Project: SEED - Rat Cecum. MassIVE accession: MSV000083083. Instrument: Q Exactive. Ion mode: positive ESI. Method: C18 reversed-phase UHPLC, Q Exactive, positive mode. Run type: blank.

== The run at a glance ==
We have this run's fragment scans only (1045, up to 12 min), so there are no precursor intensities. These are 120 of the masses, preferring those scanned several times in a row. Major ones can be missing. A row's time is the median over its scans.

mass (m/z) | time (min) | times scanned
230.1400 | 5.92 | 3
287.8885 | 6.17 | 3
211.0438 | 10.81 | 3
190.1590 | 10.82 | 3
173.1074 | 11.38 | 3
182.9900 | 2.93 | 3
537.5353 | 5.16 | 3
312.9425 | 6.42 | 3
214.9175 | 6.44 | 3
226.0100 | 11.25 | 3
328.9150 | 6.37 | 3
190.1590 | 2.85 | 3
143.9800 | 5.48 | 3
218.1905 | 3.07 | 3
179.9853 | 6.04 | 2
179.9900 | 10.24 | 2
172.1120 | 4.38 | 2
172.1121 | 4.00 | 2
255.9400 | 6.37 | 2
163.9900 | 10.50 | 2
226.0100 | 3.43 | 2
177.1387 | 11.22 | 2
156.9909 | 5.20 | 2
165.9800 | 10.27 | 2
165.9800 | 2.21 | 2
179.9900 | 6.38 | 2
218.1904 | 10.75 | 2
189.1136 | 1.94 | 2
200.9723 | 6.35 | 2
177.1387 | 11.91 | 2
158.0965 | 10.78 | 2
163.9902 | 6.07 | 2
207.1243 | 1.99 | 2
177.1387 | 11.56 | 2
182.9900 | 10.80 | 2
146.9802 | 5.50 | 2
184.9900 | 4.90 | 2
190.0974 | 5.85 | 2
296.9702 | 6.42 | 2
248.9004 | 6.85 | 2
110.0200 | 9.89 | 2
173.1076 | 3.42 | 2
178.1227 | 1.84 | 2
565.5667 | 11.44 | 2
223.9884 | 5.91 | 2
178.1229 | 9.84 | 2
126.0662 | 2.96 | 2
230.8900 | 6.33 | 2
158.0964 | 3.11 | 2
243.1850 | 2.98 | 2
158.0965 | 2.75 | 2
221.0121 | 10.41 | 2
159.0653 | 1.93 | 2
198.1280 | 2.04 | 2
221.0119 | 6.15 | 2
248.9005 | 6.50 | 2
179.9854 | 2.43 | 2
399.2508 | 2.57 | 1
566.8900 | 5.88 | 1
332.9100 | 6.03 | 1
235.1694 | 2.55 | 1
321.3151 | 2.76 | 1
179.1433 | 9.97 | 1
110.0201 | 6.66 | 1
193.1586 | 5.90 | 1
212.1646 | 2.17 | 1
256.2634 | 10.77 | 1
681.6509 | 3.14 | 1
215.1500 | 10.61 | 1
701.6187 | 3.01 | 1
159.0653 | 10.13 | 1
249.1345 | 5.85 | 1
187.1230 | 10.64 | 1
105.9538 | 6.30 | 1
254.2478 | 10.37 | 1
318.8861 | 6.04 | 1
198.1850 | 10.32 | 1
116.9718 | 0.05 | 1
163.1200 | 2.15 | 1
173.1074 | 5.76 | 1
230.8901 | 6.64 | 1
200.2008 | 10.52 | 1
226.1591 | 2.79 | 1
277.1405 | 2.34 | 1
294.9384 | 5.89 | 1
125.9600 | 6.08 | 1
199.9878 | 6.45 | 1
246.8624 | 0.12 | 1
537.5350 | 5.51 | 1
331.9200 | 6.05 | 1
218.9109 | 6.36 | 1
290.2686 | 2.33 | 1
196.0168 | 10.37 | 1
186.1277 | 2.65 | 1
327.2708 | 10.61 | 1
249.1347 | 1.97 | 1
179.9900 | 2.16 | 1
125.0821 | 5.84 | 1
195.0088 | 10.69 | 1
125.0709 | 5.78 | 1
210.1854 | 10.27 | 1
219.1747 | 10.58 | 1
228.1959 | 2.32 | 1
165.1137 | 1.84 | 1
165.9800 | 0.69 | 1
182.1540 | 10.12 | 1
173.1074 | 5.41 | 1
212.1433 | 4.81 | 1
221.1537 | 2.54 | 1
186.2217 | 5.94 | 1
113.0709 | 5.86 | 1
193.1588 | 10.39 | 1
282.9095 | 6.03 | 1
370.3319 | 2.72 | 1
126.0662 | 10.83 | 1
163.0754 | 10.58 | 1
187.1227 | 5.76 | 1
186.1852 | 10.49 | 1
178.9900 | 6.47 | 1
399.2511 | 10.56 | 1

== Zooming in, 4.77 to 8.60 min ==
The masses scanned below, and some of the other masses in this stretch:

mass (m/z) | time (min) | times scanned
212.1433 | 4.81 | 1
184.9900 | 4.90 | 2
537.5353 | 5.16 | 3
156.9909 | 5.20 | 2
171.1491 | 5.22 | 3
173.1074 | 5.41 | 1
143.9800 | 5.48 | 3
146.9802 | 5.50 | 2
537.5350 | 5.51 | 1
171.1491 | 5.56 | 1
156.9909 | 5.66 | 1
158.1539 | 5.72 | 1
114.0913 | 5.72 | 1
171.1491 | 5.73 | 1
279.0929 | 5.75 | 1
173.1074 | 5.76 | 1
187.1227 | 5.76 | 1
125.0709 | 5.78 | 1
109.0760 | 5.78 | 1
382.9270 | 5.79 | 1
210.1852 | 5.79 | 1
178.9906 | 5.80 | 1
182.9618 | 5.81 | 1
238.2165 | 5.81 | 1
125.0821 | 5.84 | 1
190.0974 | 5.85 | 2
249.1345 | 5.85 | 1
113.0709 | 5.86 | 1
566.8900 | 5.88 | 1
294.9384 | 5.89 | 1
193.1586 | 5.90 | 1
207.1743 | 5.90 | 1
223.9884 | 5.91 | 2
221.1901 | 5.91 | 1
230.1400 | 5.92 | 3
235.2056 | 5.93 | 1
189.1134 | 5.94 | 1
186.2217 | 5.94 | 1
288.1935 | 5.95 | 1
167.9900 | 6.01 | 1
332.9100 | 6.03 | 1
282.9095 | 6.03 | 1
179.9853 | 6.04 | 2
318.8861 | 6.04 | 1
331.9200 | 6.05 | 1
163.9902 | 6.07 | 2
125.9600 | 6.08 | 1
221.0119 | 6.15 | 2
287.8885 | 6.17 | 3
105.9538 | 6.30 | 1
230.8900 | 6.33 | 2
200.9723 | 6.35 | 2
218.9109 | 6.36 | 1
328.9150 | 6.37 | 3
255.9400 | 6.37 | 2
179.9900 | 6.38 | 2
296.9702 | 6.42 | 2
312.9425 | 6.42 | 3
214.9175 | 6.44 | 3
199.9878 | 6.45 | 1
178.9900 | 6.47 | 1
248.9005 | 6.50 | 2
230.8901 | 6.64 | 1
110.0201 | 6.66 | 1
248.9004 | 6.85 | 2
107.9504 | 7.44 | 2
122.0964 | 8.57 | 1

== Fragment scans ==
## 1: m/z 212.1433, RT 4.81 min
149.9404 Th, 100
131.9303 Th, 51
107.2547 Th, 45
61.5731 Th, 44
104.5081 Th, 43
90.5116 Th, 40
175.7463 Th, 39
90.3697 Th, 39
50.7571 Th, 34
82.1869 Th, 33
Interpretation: Reads as inorganic or metal-containing ion.

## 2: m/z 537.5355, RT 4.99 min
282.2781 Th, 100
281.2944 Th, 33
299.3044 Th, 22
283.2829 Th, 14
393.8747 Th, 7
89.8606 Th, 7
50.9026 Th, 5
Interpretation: Likely formula C34H68N2O2 ([M+H]+, ion C34H69N2O2+). Class: Fatty Acyls.
Assigned peaks:
281.2944 = C18H37N2+
282.2781 = C18H36NO+
299.3044 = C18H39N2O+
Possible structures for C34H68N2O2 [M+H]+ (probability):
N-[2-(hexadecanoylamino)ethyl]hexadecanamide, CCCCCCCCCCCCCCCC(=O)NCCNC(=O)CCCCCCCCCCCCCCC 0.57
something else 0.43

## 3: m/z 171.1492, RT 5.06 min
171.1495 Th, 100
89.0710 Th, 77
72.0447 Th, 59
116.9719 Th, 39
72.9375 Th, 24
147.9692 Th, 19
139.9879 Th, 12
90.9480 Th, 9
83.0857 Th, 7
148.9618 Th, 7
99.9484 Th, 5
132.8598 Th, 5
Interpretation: Likely formula C9H18N2O ([M+H]+, ion C9H19N2O+).
Assigned peaks:
72.0447 = C3H6NO+ (loss of C6H13N)
83.0857 = C6H11+ (loss of C3H8N2O)
89.0710 = C3H9N2O+ (loss of C6H10)
171.1495 = C9H19N2O+ precursor
Possible structures for C9H18N2O [M+H]+ (probability):
3-Cyclohexyl-1,1-dimethylurea, CN(C)C(=O)NC1CCCCC1 0.46
something else 0.54

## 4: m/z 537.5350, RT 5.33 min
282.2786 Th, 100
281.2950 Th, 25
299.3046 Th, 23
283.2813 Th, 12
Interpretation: Likely formula C34H68N2O2 ([M+H]+, ion C34H69N2O2+). Class: Fatty Acyls.
Assigned peaks:
281.2950 = C18H37N2+
282.2786 = C18H36NO+
299.3046 = C18H39N2O+
Possible structures for C34H68N2O2 [M+H]+ (probability):
N-[2-(hexadecanoylamino)ethyl]hexadecanamide, CCCCCCCCCCCCCCCC(=O)NCCNC(=O)CCCCCCCCCCCCCCC 0.58
something else 0.42

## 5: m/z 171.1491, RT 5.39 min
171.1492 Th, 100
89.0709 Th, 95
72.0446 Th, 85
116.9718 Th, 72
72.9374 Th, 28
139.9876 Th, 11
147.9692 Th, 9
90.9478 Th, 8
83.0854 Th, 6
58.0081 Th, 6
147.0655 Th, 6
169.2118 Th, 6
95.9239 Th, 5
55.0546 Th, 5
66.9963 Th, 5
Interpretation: Likely formula C9H18N2O ([M+H]+, ion C9H19N2O+).
Assigned peaks:
55.0546 = C4H7+ (loss of C5H12N2O)
72.0446 = C3H6NO+ (loss of C6H13N)
83.0854 = C6H11+ (loss of C3H8N2O)
89.0709 = C3H9N2O+ (loss of C6H10)
171.1492 = C9H19N2O+ precursor
Possible structures for C9H18N2O [M+H]+ (probability):
3-Cyclohexyl-1,1-dimethylurea, CN(C)C(=O)NC1CCCCC1 0.45
something else 0.55

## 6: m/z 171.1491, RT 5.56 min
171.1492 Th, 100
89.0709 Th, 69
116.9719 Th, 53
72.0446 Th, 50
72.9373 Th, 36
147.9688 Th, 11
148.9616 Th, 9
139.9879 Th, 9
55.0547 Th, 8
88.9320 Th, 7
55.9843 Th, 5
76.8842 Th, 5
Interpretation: Likely formula C9H18N2O ([M+H]+, ion C9H19N2O+).
Assigned peaks:
55.0547 = C4H7+ (loss of C5H12N2O)
72.0446 = C3H6NO+ (loss of C6H13N)
89.0709 = C3H9N2O+ (loss of C6H10)
171.1492 = C9H19N2O+ precursor
Possible structures for C9H18N2O [M+H]+ (probability):
3-Cyclohexyl-1,1-dimethylurea, CN(C)C(=O)NC1CCCCC1 0.45
something else 0.55

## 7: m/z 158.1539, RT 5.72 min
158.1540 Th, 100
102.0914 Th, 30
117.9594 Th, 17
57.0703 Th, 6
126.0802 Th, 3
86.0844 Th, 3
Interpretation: Likely formula C9H19NO ([M+H]+, ion C9H20NO+).
Assigned peaks:
57.0703 = C4H9+ (loss of C5H11NO)
102.0914 = C5H12NO+ (loss of C4H8)
158.1540 = C9H20NO+ precursor
Possible structures for C9H19NO [M+H]+ (probability):
N,N-dibutylformamide, CCCCN(C=O)CCCC 0.42
N-tert-butyl-2,2-dimethylpropanamide, CC(C)(C)NC(=O)C(C)(C)C 0.06
something else 0.52

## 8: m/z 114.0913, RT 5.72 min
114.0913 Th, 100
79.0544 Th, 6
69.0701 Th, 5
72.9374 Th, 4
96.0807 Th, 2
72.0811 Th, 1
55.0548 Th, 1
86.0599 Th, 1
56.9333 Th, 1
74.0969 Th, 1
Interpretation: Tentatively Caprolactam, OC1=NCCCCC1 (C6H11NO, [M+H]+).
Assigned peaks:
55.0548 = C4H7+ (loss of C2H5NO)
69.0701 = C5H9+ (loss of CH3NO)
72.0811 = C4H10N+ (loss of C2H2O)
79.0544 = C6H7+ (loss of H2O + NH3)
86.0599 = C4H8NO+ (loss of C2H4)
96.0807 = C6H10N+ (loss of H2O)
114.0913 = C6H12NO+ precursor
Possible structures (probability):
Caprolactam, OC1=NCCCCC1 as [M+H]+ 0.52
Aminocaproic acid, NCCCCCC(=O)O as [M+H-H2O]+ 0.06
something else 0.42

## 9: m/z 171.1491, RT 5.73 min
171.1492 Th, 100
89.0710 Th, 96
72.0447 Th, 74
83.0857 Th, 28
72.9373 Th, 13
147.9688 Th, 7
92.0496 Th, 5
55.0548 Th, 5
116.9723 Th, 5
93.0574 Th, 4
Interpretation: Likely formula C9H18N2O ([M+H]+, ion C9H19N2O+).
Assigned peaks:
55.0548 = C4H7+ (loss of C5H12N2O)
72.0447 = C3H6NO+ (loss of C6H13N)
83.0857 = C6H11+ (loss of C3H8N2O)
89.0710 = C3H9N2O+ (loss of C6H10)
92.0496 = C6H6N+
171.1492 = C9H19N2O+ precursor
Possible structures for C9H18N2O [M+H]+ (probability):
3-Cyclohexyl-1,1-dimethylurea, CN(C)C(=O)NC1CCCCC1 0.46
something else 0.54

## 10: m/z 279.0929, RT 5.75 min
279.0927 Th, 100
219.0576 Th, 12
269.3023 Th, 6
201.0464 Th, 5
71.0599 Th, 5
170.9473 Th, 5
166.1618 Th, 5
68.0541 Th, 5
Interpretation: Ion formula probably C18H16OP+.

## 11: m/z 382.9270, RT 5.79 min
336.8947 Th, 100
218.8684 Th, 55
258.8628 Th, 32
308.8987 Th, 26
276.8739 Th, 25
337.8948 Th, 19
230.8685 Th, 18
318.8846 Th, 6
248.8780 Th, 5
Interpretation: Reads as inorganic or metal-containing ion.

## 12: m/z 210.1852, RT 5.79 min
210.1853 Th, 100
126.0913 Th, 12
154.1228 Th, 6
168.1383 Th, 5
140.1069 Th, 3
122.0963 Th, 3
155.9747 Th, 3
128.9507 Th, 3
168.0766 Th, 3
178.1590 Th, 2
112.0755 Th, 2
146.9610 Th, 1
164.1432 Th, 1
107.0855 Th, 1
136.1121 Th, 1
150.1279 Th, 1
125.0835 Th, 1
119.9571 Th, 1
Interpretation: Likely formula C13H23NO ([M+H]+, ion C13H24NO+).
Assigned peaks:
107.0855 = C8H11+ (loss of C5H13NO)
112.0755 = C6H10NO+ (loss of C7H14)
122.0963 = C8H12N+ (loss of C5H12O)
126.0913 = C7H12NO+ (loss of C6H12)
136.1121 = C9H14N+ (loss of C4H10O)
140.1069 = C8H14NO+ (loss of C5H10)
150.1279 = C10H16N+ (loss of C3H8O)
154.1228 = C9H16NO+ (loss of C4H8)
164.1432 = C11H18N+ (loss of C2H6O)
168.1383 = C10H18NO+ (loss of C3H6)
178.1590 = C12H20N+ (loss of CH4O)
210.1853 = C13H24NO+ precursor
Possible structures for C13H23NO [M+H]+ (probability):
CC1CC(=NO)C2C(C)(C)CCCC12C 0.17
something else 0.83

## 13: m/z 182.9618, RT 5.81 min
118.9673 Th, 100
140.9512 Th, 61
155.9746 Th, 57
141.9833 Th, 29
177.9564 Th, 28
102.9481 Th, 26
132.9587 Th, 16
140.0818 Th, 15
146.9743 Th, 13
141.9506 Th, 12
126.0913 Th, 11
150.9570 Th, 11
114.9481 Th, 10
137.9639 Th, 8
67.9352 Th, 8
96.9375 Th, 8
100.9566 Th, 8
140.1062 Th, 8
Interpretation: Reads as inorganic or metal-containing ion.

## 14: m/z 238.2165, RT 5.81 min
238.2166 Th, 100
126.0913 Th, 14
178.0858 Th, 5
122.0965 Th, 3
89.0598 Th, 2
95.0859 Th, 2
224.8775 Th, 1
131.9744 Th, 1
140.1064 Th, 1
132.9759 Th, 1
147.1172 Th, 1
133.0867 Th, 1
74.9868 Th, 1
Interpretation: Ion formula probably C15H28NO+.
Assigned peaks:
95.0859 = C7H11+ (loss of C8H17NO)
122.0965 = C8H12N+ (loss of C7H16O)
126.0913 = C7H12NO+ (loss of C8H16)
140.1064 = C8H14NO+ (loss of C7H14)
238.2166 = C15H28NO+ precursor

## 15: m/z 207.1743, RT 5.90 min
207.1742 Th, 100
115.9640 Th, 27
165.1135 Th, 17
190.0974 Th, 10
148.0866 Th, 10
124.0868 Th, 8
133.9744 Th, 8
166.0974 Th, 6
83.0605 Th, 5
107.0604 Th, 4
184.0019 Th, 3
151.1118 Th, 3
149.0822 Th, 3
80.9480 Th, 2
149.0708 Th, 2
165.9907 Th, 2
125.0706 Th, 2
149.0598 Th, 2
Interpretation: Ion formula probably C14H23O+. This spectrum alone may not be enough to confirm it.

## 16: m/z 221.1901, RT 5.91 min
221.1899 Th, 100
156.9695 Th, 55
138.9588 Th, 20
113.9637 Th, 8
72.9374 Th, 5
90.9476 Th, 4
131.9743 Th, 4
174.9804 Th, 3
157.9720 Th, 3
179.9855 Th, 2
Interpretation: Reads as inorganic or metal-containing ion.

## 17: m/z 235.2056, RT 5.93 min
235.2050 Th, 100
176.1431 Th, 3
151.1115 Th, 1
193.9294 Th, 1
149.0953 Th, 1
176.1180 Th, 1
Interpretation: Ion formula probably C16H27O+. This scan alone may not settle the call.

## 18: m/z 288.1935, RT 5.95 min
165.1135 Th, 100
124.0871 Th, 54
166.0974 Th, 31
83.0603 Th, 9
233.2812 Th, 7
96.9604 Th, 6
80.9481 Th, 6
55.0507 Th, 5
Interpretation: No formula scored well. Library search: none.

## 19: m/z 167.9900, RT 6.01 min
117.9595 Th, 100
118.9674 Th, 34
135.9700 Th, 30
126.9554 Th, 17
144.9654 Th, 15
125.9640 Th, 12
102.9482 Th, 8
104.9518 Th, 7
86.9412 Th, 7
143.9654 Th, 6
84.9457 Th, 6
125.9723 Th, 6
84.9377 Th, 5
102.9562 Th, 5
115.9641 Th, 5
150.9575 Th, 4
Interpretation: Reads as inorganic or metal-containing ion.

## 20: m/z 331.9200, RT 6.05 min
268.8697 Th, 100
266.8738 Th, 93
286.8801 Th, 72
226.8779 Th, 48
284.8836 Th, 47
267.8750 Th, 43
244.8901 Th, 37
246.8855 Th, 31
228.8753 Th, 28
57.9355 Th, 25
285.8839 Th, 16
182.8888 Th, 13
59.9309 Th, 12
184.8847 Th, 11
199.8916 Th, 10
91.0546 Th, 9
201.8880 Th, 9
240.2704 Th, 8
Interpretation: Reads as inorganic or metal-containing ion.

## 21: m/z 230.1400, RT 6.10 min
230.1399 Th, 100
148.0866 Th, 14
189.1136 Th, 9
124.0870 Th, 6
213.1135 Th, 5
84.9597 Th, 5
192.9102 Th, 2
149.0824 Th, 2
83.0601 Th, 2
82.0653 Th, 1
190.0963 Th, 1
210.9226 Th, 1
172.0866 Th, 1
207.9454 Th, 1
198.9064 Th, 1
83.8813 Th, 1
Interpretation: The ion is C12H16N5+. Class: Diazines.
Assigned peaks:
82.0653 = C5H8N+ (loss of C7H8N4)
83.0601 = C4H7N2+ (loss of C8H9N3)
124.0870 = C6H10N3+ (loss of C6H6N2)
148.0866 = C8H10N3+ (loss of C4H6N2)
149.0824 = C7H9N4+ (loss of C5H7N)
172.0866 = C10H10N3+ (loss of C2H6N2)
189.1136 = C10H13N4+ (loss of C2H3N)
213.1135 = C12H13N4+ (loss of NH3)
230.1399 = C12H16N5+ precursor

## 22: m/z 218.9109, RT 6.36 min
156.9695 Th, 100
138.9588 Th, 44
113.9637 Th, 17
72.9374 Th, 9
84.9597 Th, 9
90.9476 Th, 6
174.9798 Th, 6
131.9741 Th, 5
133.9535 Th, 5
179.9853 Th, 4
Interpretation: Reads as inorganic or metal-containing ion.

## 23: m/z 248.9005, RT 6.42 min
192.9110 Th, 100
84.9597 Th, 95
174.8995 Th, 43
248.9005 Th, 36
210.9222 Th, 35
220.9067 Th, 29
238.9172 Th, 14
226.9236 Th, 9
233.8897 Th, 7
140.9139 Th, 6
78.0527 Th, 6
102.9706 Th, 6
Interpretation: Reads as inorganic or metal-containing ion.

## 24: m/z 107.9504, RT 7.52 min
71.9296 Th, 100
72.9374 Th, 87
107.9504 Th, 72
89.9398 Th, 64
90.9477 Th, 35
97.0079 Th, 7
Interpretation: Reads as inorganic or metal-containing ion.

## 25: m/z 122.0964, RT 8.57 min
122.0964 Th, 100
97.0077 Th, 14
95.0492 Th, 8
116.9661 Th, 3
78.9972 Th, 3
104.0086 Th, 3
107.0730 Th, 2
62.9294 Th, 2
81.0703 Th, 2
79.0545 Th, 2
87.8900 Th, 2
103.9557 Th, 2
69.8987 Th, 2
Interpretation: Ion formula probably C8H12N+.

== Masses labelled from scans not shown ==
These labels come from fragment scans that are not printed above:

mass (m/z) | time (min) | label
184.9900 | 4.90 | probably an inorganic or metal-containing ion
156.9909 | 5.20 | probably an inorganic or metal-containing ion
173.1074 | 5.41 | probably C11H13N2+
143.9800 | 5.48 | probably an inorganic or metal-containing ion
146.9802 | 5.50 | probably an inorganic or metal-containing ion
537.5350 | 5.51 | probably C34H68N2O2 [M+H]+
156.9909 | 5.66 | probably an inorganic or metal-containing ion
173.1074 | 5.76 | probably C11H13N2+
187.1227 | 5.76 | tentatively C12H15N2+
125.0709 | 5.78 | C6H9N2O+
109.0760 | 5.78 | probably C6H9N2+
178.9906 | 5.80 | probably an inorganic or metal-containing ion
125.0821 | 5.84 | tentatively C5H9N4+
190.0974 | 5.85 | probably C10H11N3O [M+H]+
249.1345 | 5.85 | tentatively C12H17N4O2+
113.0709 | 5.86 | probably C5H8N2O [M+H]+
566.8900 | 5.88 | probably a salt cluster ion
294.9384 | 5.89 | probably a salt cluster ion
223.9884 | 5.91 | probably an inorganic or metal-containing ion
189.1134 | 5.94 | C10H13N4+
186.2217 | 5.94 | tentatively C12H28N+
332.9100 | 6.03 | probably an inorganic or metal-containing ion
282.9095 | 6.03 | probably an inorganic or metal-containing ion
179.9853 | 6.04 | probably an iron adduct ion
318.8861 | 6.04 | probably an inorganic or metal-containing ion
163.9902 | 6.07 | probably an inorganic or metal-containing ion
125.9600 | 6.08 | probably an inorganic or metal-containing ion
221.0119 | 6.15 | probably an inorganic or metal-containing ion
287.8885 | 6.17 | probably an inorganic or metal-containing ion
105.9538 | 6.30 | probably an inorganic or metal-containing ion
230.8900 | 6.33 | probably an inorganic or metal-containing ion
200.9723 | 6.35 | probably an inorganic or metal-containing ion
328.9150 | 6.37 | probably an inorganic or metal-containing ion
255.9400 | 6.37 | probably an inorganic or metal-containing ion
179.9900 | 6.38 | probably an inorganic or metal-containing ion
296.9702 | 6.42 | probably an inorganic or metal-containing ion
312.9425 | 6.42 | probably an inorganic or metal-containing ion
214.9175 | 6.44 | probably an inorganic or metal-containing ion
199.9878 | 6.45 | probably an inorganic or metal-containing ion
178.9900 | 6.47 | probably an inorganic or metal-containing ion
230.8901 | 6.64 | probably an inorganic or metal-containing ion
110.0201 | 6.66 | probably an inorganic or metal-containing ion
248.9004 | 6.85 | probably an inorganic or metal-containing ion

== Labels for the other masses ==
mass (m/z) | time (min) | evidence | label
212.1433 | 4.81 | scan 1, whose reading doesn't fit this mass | unlabelled
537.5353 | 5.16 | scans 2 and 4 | probably C34H68N2O2 [M+H]+
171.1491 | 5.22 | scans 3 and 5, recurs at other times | probably C9H18N2O [M+H]+ (perhaps background, or a peak's tail)
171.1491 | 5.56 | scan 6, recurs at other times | probably C9H18N2O [M+H]+ (perhaps background, or a peak's tail)
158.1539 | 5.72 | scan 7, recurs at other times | probably C9H19NO [M+H]+ (perhaps background, or a peak's tail)
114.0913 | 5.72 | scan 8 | tentatively Caprolactam, C6H11NO [M+H]+, usually a lab contaminant
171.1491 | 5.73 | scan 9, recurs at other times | probably C9H18N2O [M+H]+ (perhaps background, or a peak's tail)
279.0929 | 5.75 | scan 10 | tentatively C18H16OP+
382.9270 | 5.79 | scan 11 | probably an inorganic or metal-containing ion
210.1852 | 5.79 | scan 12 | probably C13H23NO [M+H]+
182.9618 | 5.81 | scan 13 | probably an inorganic or metal-containing ion
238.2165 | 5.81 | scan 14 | tentatively C15H28NO+
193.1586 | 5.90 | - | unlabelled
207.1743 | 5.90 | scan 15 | tentatively C14H23O+
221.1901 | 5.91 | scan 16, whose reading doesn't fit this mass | unlabelled
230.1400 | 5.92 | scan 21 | C12H16N5+
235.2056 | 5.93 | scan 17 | tentatively C16H27O+
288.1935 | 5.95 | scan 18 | unlabelled
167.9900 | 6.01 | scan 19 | probably an inorganic or metal-containing ion
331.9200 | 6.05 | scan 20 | probably an inorganic or metal-containing ion
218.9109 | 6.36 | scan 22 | probably an inorganic or metal-containing ion
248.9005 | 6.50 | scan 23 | probably an inorganic or metal-containing ion
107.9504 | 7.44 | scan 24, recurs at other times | probably an inorganic or metal-containing ion (perhaps background, or a peak's tail)
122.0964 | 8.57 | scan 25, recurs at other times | tentatively C8H12N+ (perhaps background, or a peak's tail)